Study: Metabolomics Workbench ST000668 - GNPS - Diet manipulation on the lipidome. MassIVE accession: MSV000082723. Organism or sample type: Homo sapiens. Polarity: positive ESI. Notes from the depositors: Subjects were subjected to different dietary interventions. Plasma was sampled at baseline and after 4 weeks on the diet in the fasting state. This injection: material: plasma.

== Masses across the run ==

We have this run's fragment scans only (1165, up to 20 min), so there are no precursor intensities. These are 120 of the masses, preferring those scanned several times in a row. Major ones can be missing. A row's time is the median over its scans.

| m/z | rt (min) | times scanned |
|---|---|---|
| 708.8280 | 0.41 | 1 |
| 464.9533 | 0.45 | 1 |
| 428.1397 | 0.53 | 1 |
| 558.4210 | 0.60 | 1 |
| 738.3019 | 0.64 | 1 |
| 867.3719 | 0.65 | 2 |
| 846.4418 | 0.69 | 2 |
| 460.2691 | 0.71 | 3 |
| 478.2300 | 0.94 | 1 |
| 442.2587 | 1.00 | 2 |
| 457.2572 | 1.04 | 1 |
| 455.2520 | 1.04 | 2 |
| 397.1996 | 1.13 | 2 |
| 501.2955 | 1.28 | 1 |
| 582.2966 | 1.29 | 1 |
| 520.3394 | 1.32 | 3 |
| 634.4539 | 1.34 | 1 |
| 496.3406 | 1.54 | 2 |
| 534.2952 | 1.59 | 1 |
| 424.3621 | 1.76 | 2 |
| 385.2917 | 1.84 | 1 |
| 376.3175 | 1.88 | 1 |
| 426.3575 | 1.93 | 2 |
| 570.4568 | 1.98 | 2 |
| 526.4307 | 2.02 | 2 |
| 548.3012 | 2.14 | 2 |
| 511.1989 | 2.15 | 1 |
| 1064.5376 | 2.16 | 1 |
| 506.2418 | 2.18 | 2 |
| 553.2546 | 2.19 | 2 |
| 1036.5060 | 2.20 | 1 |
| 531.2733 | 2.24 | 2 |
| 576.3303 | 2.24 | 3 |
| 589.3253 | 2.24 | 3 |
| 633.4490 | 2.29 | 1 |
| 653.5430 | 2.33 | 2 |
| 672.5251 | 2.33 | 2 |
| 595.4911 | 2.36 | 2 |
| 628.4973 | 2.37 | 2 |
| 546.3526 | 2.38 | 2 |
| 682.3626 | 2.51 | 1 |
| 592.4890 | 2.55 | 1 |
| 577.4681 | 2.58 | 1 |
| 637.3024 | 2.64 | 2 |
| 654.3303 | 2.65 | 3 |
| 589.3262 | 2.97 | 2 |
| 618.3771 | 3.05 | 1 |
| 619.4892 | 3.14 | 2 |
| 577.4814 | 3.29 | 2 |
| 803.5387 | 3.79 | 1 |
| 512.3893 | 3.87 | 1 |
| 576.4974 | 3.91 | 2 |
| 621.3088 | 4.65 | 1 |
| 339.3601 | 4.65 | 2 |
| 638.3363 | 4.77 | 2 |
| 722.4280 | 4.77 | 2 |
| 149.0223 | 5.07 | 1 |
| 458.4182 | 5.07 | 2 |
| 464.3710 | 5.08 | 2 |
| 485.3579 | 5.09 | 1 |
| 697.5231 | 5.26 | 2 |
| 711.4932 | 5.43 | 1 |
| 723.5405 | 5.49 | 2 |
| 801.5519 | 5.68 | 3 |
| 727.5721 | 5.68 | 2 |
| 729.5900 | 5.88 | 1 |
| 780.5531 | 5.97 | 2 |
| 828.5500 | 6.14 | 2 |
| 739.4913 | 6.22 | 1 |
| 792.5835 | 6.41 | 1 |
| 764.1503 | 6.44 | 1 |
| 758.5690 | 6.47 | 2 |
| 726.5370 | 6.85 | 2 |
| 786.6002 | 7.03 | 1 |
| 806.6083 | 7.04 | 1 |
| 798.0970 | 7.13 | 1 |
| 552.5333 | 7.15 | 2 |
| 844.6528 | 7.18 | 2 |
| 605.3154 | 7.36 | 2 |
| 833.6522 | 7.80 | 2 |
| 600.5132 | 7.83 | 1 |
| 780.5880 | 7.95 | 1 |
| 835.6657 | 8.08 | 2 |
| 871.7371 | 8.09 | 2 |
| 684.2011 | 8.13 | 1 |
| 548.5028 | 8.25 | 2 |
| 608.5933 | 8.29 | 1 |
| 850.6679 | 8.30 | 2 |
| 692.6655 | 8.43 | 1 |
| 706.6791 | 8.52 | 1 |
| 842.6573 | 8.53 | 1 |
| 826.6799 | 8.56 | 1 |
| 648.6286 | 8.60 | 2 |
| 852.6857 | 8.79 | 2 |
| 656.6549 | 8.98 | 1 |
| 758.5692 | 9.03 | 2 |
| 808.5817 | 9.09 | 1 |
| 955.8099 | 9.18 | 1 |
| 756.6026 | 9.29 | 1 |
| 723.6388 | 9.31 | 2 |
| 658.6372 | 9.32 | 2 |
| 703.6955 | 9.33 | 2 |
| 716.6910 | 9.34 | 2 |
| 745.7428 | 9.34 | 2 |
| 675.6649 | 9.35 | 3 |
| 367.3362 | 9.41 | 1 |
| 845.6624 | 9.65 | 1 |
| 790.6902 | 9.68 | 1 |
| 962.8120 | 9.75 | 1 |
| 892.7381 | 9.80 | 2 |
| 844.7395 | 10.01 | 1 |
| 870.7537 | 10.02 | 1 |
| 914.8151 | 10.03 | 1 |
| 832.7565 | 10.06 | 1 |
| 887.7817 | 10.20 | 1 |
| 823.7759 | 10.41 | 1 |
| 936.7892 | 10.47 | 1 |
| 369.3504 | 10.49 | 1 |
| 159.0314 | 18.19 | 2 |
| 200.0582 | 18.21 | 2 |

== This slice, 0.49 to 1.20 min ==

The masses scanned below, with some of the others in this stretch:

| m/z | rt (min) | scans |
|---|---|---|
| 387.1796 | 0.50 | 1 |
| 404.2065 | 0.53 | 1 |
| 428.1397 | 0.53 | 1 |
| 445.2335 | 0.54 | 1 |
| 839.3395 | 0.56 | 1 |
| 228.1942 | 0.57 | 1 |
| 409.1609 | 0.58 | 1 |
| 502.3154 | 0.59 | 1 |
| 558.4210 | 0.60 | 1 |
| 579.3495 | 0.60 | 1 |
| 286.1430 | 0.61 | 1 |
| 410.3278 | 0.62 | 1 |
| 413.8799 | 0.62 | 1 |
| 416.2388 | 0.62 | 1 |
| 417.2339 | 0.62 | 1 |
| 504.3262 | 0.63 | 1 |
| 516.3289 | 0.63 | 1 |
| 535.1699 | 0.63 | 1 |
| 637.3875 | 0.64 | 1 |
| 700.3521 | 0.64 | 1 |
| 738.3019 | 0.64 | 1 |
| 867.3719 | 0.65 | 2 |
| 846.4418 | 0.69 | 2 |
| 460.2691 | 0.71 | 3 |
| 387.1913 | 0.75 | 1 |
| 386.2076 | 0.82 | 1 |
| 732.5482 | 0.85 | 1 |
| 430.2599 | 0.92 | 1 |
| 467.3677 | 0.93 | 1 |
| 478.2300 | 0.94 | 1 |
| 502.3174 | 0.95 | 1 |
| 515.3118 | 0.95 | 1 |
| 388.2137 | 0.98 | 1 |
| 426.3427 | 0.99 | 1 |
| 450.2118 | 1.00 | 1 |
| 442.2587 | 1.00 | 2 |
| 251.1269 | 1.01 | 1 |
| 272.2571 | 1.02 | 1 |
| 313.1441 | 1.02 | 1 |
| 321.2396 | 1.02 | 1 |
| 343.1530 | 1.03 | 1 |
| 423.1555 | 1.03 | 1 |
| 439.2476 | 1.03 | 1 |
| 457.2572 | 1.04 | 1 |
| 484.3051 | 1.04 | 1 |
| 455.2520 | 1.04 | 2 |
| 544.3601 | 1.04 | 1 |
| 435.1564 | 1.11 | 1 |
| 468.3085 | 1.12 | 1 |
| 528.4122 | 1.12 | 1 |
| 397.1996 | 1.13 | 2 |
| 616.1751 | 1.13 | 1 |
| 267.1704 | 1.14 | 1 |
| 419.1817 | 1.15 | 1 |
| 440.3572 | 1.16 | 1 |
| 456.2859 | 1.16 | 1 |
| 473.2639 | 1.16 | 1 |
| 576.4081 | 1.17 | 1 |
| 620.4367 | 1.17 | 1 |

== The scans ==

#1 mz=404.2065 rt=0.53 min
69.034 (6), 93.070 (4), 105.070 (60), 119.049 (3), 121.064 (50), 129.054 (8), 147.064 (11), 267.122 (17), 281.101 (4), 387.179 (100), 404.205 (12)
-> Ion C22H30NO6+, likely [M+NH4]+ of C22H26O6; structure open. Confidence 0.99.
Peaks:
69.034 C4H5O+
93.070 C7H9+
105.070 C8H9+
121.064 C8H9O+
129.054 C6H9O3+
147.064 C6H11O4+
267.122 C14H19O5+
387.179 C22H27O6+ loss of NH3
404.205 C22H30NO6+ precursor
Ranked candidates for C22H26O6 [M+NH4]+:
Cc1ccc(C2OC3COC(c4ccc(C)cc4)OC3C(C(O)CO)O2)cc1 (47%)
Cc1cccc(C2OC3COC(c4cccc(C)c4)OC3C(C(O)CO)O2)c1 (6%)
Cc1ccccc1C1OC2COC(c3ccccc3C)OC2C(C(O)CO)O1 (5%)
Cc1ccc(C2OCC(C3OC(c4ccc(C)cc4)OC3C(O)CO)O2)cc1 (4%)
none of these (38%)

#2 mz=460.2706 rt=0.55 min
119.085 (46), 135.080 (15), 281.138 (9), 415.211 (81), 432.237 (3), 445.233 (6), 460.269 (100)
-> Ion formula probably C26H38NO6+. Confidence 0.59.
Peaks:
119.085 C9H11+
135.080 C9H11O+
281.138 C15H21O5+
415.211 C24H31O6+ loss of C2H7N
460.269 C26H38NO6+ precursor

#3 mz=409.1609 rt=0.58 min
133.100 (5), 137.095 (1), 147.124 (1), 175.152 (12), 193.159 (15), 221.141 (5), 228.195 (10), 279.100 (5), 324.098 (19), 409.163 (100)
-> Elutes with scan 1, and together they fit one molecule, C22H26O6, as [M+NH4]+ there and [M+Na]+ here. The ion is then C22H26NaO6+.

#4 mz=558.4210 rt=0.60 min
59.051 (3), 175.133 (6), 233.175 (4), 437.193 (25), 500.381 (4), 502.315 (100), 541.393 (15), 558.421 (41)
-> Ion formula probably C27H60NO10+. Some main peaks are unassigned, so the spectrum may be mixed.

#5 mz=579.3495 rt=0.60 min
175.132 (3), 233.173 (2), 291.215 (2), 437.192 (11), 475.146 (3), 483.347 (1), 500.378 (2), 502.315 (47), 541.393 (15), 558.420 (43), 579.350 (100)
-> Ion formula probably C27H56KO10+. This ion alone may not settle the call.

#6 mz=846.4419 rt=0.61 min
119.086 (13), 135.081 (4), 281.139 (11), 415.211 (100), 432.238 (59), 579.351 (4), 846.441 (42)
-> Ion formula probably C48H64NO12+. This ion alone may not settle the call. Confidence 0.73.
Peaks:
119.086 C9H11+
135.081 C9H11O+
281.139 C15H21O5+
415.211 C24H31O6+
432.238 C24H34NO6+
846.441 C48H64NO12+ precursor

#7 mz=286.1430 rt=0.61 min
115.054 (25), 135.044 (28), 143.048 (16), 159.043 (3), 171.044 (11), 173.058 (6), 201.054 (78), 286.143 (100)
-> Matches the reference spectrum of Piperine. Formula C17H19NO3, ion [M+H]+, structure c12cc(C=CC=CC(=O)N3CCCCC3)ccc1OCO2. A positional isomer or stereoisomer could give the same spectrum.
Peaks:
115.054 C9H7+
135.044 C8H7O2+
143.048 C10H7O+
159.043 C10H7O2+
171.044 C11H7O2+
173.058 C11H9O2+ (*C=CC=Cc1ccc2c(c1)OCO2)
201.054 C12H9O3+ (*C(=O)C=CC=Cc1ccc2c(c1)OCO2)
286.143 C17H20NO3+ precursor

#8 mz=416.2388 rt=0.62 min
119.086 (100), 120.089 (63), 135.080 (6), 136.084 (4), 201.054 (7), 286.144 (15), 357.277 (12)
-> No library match. Formula candidates: C19H34N3O7+ 0.13. Fragments with one fitting formula: 119.086 C9H11+.

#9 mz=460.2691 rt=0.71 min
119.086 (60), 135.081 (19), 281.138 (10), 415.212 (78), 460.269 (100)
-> Ion formula probably C26H38NO6+. Confidence 0.59.
Peaks:
119.086 C9H11+
135.081 C9H11O+
281.138 C15H21O5+
415.212 C24H31O6+ loss of C2H7N
460.269 C26H38NO6+ precursor

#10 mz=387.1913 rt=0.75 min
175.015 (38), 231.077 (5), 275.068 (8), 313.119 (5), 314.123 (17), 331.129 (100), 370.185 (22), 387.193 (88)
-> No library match. Formula candidates: C19H32O6P+ 0.13. Neutral losses: C4H8 to 331.129.

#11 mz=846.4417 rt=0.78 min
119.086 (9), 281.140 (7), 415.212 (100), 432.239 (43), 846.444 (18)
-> Ion formula probably C48H64NO12+. This ion alone may not settle the call. Confidence 0.59.
Peaks:
119.086 C9H11+
281.140 C15H21O5+
415.212 C24H31O6+
432.239 C24H34NO6+
846.444 C48H64NO12+ precursor

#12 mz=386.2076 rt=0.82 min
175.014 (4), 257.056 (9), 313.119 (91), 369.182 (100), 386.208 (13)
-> Ion formula probably C19H33NO5P+. Confidence 0.57.
Peaks:
175.014 C6H8O4P+
257.056 C11H14O5P+
313.119 C15H22O5P+ loss of C4H11N
369.182 C19H30O5P+ loss of NH3
386.208 C19H33NO5P+ precursor

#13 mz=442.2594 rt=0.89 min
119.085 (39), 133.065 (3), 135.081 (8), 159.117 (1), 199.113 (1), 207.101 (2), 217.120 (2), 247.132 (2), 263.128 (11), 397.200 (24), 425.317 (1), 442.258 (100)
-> Ion formula probably C26H36NO5+. Confidence 0.56.
Peaks:
119.085 C9H11+
133.065 C9H9O+
135.081 C9H11O+
207.101 C12H15O3+
247.132 C15H19O3+
263.128 C15H19O4+
397.200 C24H29O5+ loss of C2H7N
442.258 C26H36NO5+ precursor

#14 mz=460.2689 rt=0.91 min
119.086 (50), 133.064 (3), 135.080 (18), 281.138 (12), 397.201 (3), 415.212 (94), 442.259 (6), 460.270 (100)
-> Ion formula probably C26H38NO6+. Confidence 0.59.
Peaks:
119.086 C9H11+
135.080 C9H11O+
281.138 C15H21O5+
415.212 C24H31O6+ loss of C2H7N
442.259 C26H36NO5+ loss of H2O
460.270 C26H38NO6+ precursor

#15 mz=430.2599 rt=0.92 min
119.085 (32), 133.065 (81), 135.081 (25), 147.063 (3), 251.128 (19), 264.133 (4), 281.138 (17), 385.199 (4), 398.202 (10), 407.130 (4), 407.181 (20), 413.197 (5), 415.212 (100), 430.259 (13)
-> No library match. No formula scored well. Fragments with one fitting formula: 135.081 C9H11O+, 119.085 C9H11+.

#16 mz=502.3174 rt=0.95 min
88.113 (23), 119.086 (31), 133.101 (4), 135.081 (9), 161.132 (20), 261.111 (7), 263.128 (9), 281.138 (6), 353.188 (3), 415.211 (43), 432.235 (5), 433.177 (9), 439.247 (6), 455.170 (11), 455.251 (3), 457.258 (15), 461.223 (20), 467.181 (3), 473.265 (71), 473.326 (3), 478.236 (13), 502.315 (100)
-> Ion formula probably C29H44NO6+.

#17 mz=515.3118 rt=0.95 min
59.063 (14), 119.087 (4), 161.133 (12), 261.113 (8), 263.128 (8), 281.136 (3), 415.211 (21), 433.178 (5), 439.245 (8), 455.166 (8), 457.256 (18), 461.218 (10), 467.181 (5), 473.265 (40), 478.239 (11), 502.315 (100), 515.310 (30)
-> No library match. No formula scored well. Neutral losses: C3H6 to 473.265. Fragments with one fitting formula: 161.133 C12H17+.

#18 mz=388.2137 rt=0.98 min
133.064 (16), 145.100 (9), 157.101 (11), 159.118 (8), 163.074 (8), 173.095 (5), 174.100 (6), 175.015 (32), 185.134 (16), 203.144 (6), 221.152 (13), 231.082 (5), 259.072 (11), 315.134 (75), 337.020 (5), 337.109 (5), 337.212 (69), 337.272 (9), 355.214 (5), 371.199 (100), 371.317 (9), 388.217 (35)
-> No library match. No formula scored well. Neutral losses: C8H13NO5 to 185.134. Fragments with one fitting formula: 157.101 C12H13+.

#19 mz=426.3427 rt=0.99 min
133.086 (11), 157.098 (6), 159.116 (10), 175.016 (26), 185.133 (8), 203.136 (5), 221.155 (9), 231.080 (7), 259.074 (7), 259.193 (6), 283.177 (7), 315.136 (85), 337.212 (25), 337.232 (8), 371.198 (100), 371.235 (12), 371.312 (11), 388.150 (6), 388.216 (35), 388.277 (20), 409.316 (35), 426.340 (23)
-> Ion formula probably C21H48NO7+. This spectrum alone may not be enough to confirm it. Some main peaks are unassigned, so the spectrum may be mixed.

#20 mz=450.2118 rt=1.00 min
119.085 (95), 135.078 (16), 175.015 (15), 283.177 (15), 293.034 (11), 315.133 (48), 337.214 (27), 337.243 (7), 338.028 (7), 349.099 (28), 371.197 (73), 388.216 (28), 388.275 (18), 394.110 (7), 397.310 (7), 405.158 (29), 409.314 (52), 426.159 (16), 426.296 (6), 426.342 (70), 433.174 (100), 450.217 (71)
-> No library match. Formula candidates: C24H33KN3O3+ 0.53. Top candidate: [M+K]+ of C24H33N3O3. Assuming C24H33KN3O3+: peaks explained: 405.158 C22H26KN2O3+, 388.216 C23H31KN3+, 175.015 C8H8KO2+, 119.085 C9H11+.

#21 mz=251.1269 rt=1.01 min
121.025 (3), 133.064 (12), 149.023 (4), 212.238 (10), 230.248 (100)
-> Ion formula probably C14H19O4+. Possibly formed in the source. Some main peaks are unassigned, so the spectrum may be mixed.

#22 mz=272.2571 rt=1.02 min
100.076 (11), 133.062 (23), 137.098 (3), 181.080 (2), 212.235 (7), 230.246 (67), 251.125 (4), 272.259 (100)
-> Ion formula probably C16H34NO2+. Confidence 0.80.
Peaks:
100.076 C5H10NO+
230.246 C14H32NO+ loss of C2H2O
272.259 C16H34NO2+ precursor
Ranked candidates for C16H33NO2 [M+H]+:
12-(dimethylamino)dodecyl acetate, CC(=O)OCCCCCCCCCCCCN(C)C (27%)
N-dodecyl-N-(2-hydroxyethyl)acetamide, CCCCCCCCCCCCN(CCO)C(C)=O (16%)
delmopinol, CCCC(CCC)CCCC1COCCN1CCO (8%)
none of these (49%)

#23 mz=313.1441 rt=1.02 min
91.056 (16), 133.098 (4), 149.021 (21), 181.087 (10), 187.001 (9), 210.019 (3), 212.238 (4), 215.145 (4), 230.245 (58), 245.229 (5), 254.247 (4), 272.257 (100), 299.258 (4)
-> Ion formula probably C19H21O4+. This scan alone may not settle the call. Some main peaks are unassigned, so the spectrum may be mixed.

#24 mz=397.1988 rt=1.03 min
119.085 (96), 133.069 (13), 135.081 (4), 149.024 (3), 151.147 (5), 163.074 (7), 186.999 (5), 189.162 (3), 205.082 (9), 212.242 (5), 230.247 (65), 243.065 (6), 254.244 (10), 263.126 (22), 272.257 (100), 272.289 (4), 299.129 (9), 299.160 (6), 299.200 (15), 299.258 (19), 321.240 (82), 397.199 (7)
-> Ion formula probably C24H29O5+. This scan alone may not settle the call. Some main peaks are unassigned, so the spectrum may be mixed.

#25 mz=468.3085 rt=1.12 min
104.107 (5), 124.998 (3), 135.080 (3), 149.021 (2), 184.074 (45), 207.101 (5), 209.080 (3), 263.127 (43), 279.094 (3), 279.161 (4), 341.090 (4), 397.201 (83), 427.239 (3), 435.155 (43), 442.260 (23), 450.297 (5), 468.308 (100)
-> lysophosphatidylcholine; LPC 14:0; C22H46NO7P; [M+H]+. Branching and the place of the chain on the backbone are not determined.
Peaks:
104.107 C5H14NO+
184.074 C5H15NO4P+
207.101 C12H15O3+
450.297 C22H45NO6P+ loss of H2O
468.308 C22H47NO7P+ precursor

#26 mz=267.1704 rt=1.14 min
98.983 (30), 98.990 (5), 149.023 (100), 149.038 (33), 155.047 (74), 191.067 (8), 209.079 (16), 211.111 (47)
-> Ion formula probably C12H28O4P+. This scan alone may not settle the call. Some main peaks are unassigned, so the spectrum may be mixed.

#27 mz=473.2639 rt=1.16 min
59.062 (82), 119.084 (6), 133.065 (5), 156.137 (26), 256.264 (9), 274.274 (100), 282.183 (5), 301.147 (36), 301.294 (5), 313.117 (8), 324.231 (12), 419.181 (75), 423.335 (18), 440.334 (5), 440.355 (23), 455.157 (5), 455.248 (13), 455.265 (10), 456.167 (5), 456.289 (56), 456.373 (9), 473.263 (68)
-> Ion formula probably C22H43NaO7P+. This ion alone may not settle the call. Some main peaks are unassigned, so the spectrum may be mixed.

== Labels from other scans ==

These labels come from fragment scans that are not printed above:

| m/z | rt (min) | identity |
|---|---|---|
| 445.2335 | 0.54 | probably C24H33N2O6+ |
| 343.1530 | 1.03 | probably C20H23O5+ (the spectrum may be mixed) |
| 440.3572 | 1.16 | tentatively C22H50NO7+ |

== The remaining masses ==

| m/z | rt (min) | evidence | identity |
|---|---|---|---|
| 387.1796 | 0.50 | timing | probably [M+H]+ of the molecule that gives 404.2065 (C22H26O6) |
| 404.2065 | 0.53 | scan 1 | probably C22H26O6 [M+NH4]+ |
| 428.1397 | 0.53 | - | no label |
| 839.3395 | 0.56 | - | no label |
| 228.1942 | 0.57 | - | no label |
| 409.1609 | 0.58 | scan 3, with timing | probably [M+Na]+ of the molecule that gives 404.2065 (C22H26O6) |
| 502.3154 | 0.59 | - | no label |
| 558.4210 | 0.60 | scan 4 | tentatively C27H60NO10+ (the spectrum may be mixed) |
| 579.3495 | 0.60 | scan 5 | tentatively C27H56KO10+ |
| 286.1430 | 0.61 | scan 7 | putatively Piperine, C17H19NO3 [M+H]+ |
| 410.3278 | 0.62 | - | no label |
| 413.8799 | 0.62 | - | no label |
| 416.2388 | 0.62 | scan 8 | no label |
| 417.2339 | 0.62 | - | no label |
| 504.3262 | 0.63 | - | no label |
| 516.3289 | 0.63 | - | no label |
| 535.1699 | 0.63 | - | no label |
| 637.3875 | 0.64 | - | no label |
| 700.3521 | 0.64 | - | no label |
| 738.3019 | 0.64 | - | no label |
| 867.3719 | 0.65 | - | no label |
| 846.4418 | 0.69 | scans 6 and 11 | tentatively C48H64NO12+ |
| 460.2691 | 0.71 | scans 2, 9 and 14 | tentatively C26H38NO6+ |
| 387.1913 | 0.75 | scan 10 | no label |
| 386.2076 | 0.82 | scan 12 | tentatively C19H33NO5P+ |
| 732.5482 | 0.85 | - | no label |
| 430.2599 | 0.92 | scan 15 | no label |
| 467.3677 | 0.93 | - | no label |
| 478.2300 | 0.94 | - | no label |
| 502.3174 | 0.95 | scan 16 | tentatively C29H44NO6+ |
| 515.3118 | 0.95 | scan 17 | no label |
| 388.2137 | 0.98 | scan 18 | no label |
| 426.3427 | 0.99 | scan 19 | tentatively C21H48NO7+ (the spectrum may be mixed) |
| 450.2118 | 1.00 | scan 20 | no label |
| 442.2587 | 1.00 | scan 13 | tentatively C26H36NO5+ |
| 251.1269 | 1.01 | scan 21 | tentatively C14H19O4+ (the spectrum may be mixed) |
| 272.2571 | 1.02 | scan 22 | tentatively C16H34NO2+ |
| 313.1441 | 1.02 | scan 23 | tentatively C19H21O4+ (the spectrum may be mixed) |
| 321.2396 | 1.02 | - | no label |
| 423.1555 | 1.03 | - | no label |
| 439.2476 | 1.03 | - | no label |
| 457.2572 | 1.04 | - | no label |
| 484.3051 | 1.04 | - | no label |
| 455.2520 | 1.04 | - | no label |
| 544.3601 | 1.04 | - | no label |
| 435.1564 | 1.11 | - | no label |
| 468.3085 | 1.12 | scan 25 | LPC 14:0, C22H46NO7P [M+H]+ |
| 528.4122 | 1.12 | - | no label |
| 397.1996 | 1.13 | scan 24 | tentatively C24H29O5+ (the spectrum may be mixed) |
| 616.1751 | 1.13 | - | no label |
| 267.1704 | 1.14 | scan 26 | tentatively C12H28O4P+ (the spectrum may be mixed) |
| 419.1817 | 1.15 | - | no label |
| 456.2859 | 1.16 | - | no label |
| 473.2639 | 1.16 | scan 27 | tentatively C22H43NaO7P+ (the spectrum may be mixed) |
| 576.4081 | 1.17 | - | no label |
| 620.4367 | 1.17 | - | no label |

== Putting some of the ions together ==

- At 0.53 min, 3 masses probably come from one molecule, C22H26O6: 404.2065 [M+NH4]+, 387.1796 [M+H]+ and 409.1609 [M+Na]+.